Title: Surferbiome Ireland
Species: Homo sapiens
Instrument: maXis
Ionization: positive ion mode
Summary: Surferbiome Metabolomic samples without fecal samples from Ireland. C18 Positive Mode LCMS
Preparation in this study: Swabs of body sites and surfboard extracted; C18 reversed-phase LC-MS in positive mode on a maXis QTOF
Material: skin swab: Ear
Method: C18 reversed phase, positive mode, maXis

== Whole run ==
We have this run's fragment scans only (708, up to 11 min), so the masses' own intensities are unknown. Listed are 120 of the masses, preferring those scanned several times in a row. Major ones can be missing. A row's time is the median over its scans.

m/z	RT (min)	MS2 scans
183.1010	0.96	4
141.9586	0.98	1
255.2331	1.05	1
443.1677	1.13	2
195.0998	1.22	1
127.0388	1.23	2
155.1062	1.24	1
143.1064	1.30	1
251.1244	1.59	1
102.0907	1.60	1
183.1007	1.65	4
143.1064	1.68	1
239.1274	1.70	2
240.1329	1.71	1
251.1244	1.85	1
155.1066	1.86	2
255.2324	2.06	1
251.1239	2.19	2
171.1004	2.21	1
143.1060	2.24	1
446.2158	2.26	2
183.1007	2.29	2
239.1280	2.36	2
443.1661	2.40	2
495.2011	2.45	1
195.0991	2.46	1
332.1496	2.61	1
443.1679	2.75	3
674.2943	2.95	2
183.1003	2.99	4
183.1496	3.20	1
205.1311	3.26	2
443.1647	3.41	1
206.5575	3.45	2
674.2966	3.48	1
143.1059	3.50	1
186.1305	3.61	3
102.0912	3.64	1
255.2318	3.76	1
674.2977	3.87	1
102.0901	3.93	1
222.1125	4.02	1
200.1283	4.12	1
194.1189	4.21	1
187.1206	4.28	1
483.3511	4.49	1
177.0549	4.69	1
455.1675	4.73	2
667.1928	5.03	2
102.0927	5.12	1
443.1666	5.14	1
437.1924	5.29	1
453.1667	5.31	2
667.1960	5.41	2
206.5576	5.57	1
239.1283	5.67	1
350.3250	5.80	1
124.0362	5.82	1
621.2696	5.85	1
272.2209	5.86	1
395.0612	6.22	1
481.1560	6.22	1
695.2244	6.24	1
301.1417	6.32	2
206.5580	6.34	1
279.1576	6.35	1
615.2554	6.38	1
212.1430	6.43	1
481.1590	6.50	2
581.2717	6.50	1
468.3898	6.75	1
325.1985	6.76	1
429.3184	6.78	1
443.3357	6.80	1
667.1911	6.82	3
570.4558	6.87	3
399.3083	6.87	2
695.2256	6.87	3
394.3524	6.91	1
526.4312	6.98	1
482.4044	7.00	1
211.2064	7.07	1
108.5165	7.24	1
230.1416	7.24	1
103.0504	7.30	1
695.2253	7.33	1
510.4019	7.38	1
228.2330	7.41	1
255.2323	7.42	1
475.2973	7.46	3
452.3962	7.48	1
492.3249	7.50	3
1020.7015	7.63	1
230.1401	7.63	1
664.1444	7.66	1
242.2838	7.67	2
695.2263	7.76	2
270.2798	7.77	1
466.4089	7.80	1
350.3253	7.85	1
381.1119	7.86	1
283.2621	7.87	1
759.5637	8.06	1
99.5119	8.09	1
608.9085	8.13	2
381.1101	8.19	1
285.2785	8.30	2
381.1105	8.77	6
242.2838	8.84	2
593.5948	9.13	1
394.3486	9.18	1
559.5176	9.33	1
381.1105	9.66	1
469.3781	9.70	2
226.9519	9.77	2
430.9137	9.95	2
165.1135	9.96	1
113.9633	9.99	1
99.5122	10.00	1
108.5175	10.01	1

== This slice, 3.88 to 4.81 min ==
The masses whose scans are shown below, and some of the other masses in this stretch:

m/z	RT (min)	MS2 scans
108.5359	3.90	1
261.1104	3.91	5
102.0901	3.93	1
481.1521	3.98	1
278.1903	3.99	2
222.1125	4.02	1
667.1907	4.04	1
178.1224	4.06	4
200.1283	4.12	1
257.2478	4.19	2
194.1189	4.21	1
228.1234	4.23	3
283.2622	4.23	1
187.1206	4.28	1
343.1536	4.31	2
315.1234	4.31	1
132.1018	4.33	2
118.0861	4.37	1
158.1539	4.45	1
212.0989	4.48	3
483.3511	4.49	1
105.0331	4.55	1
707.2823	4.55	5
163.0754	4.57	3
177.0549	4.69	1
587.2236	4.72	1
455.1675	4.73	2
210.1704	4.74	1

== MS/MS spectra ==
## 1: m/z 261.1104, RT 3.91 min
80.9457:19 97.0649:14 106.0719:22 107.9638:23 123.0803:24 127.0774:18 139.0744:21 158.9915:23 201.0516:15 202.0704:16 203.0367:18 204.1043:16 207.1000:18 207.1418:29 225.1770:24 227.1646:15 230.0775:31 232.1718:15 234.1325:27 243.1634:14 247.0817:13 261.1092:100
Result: Best ion formula, uncertain: C13H18NaO4+. This ion alone may not settle the call. Some main peaks are unassigned, so the spectrum may be mixed.

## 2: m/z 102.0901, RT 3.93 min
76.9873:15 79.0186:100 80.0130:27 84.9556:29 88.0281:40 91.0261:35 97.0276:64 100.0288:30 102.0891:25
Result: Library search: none. No confident formula.

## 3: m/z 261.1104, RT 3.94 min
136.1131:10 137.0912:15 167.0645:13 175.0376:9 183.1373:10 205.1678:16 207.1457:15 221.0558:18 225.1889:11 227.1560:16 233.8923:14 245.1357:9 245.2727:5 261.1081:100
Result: Best ion formula, uncertain: C13H18NaO4+. This ion alone may not settle the call.

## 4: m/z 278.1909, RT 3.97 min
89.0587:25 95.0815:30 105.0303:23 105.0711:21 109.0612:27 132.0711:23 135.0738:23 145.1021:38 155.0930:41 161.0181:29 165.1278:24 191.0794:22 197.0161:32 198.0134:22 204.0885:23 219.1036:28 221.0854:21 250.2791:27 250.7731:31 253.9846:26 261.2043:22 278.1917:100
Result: The ion is C20H24N+. A better scan would help confirm this. Some main peaks are unassigned, so the spectrum may be mixed.

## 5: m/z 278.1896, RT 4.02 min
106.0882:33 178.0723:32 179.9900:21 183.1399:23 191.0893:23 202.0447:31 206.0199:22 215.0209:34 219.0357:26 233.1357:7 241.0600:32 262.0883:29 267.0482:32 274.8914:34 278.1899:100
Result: Best ion formula, uncertain: C20H24N+. A better scan would help confirm this. Some main peaks are unassigned, so the spectrum may be mixed.

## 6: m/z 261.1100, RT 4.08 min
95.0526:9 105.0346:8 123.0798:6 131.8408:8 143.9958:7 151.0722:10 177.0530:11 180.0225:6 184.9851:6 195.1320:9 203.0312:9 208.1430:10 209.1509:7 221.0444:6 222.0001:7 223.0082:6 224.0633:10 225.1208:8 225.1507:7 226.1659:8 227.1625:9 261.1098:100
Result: Best ion formula, uncertain: C13H18NaO4+.

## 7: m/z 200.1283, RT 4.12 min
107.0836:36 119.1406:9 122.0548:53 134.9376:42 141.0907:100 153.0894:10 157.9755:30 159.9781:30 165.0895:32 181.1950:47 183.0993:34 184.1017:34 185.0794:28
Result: The ion is C10H18NO3+. Some main peaks are unassigned, so the spectrum may be mixed.

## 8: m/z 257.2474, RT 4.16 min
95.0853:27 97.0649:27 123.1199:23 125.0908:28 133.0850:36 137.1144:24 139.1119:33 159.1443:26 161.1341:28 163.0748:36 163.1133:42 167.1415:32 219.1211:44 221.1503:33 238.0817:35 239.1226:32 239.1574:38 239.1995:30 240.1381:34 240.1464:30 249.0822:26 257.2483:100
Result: Best ion formula, uncertain: C16H33O2+. A better scan would help confirm this. Some main peaks are unassigned, so the spectrum may be mixed.

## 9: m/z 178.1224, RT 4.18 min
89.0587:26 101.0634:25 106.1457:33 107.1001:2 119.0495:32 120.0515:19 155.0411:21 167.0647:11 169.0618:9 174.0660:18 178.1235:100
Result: The ion is C11H16NO+. A better scan would help confirm this.

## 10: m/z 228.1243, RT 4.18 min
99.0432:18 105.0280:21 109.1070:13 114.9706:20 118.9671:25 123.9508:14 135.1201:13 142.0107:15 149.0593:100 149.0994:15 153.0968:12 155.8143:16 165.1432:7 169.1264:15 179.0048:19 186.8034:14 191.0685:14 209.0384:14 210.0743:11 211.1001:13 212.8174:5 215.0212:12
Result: The ion is C11H18NO4+. A better scan would help confirm this. Some main peaks are unassigned, so the spectrum may be mixed.

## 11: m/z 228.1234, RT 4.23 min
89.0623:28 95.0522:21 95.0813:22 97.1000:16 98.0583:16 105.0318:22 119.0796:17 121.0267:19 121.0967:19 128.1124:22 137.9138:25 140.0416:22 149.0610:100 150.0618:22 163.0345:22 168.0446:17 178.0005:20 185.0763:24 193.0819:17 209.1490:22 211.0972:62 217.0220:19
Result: The ion is C11H18NO4+. Some main peaks are unassigned, so the spectrum may be mixed.

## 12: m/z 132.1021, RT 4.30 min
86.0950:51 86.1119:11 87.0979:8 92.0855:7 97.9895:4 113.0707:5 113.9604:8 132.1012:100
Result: The ion is C6H14NO2+. A better scan would help confirm this.

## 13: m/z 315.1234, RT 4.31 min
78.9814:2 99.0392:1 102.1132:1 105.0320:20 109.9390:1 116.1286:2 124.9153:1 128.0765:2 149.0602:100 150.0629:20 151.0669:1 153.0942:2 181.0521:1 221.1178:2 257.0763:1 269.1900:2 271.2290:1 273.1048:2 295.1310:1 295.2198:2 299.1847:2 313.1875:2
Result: Likely formula C18H18O5 ([M+H]+, ion C18H19O5+). A better scan would help confirm this. (p = 0.83).
Candidates for C18H18O5 [M+H]+, with the chance of each: 0.29 Diethylene glycol dibenzoate, O=C(OCCOCCOC(=O)c1ccccc1)c1ccccc1; 0.71 none of these
Annotated peaks: m/z 149.0602 C9H9O2+ (loss of C9H10O3)

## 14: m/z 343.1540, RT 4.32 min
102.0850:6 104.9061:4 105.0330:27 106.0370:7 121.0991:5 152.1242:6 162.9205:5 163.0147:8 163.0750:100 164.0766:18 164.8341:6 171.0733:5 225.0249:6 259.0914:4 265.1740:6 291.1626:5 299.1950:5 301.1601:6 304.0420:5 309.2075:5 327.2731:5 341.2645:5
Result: [M+H]+ of C20H22O5; best candidate, uncertain: Di(propylene glycol) dibenzoate, CC(COCC(C)OC(=O)c1ccccc1)OC(=O)c1ccccc1. (p = 0.63). Class: Benzene and substituted derivatives.
Candidates for C20H22O5 [M+H]+, with the chance of each: 0.63 Di(propylene glycol) dibenzoate, CC(COCC(C)OC(=O)c1ccccc1)OC(=O)c1ccccc1; 0.09 2-(2-benzoyloxypropoxy)propyl benzoate, CC(COC(=O)c1ccccc1)OCC(C)OC(=O)c1ccccc1; 0.05 3-(3-benzoyloxypropoxy)propyl benzoate, O=C(OCCCOCCCOC(=O)c1ccccc1)c1ccccc1; 0.23 none of these
Annotated peaks: m/z 163.0750 C10H11O2+ (loss of C10H12O3); m/z 105.0330 C7H5O+

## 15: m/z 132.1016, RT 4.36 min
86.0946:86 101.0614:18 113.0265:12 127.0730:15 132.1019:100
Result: Best ion formula, uncertain: C6H14NO2+.

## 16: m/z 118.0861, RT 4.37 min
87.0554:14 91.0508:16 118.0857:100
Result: The ion is C5H12NO2+. A better scan would help confirm this.

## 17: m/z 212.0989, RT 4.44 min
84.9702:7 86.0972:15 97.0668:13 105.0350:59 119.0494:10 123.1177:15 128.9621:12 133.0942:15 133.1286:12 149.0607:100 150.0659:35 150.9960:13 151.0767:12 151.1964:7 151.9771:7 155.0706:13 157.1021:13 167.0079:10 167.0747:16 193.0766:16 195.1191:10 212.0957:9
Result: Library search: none. No confident formula.

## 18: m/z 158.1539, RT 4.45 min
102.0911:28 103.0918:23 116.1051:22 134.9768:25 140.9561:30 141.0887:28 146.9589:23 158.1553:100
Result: Best ion formula, uncertain: C9H20NO+. A better scan would help confirm this.

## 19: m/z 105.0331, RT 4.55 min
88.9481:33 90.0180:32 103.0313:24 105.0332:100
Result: Best ion formula, uncertain: C7H5O+. Possibly formed in the source.

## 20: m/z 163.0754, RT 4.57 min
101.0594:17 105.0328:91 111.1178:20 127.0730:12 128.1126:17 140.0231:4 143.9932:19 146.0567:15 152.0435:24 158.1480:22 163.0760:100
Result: Likely formula C10H10O2 ([M+H]+, ion C10H11O2+).

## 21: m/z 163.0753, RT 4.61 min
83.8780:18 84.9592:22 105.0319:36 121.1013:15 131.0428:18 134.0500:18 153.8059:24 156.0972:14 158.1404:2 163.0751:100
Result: Likely formula C10H10O2 ([M+H]+, ion C10H11O2+). Some main peaks are unassigned, so the spectrum may be mixed.

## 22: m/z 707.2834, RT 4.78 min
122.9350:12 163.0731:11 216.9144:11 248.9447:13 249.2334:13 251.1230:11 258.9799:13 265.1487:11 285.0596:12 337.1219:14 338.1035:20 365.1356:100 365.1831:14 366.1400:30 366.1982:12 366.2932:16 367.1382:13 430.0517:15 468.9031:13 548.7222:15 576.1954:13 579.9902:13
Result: Best ion formula, uncertain: C40H44NaO10+. This ion alone may not settle the call.

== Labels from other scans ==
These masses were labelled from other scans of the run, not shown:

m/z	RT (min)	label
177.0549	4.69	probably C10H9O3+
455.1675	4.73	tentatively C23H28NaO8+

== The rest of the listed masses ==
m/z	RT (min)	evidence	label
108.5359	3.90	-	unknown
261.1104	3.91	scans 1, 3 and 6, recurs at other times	tentatively C13H18NaO4+ (the spectrum may be mixed) (perhaps background, or a peak's tail)
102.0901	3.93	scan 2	unknown
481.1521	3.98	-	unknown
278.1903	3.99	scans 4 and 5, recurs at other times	probably C20H24N+ (the spectrum may be mixed) (perhaps background, or a peak's tail)
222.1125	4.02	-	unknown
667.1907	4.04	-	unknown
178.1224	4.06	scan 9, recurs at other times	probably C11H16NO+ (perhaps background, or a peak's tail)
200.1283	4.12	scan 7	probably C10H18NO3+ (the spectrum may be mixed)
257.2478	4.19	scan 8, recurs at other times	tentatively C16H33O2+ (the spectrum may be mixed) (perhaps background, or a peak's tail)
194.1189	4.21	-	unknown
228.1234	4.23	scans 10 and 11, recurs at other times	probably C11H18NO4+ (the spectrum may be mixed) (perhaps background, or a peak's tail)
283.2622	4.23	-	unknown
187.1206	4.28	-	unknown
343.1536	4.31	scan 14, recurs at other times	tentatively Di(propylene glycol) dibenzoate, C20H22O5 [M+H]+, usually a lab contaminant (perhaps background, or a peak's tail)
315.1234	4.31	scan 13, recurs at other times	probably C18H18O5 [M+H]+ (perhaps background, or a peak's tail)
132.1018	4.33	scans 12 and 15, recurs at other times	probably C6H14NO2+ (perhaps background, or a peak's tail)
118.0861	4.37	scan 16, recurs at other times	probably C5H12NO2+ (perhaps background, or a peak's tail)
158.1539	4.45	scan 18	tentatively C9H20NO+
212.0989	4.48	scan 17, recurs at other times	unknown (perhaps background, or a peak's tail)
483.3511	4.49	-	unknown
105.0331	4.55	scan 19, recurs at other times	tentatively C7H5O+ (perhaps background, or a peak's tail)
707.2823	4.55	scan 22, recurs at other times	tentatively C40H44NaO10+ (perhaps background, or a peak's tail)
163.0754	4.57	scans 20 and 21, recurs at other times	probably C10H10O2 [M+H]+ (perhaps background, or a peak's tail)
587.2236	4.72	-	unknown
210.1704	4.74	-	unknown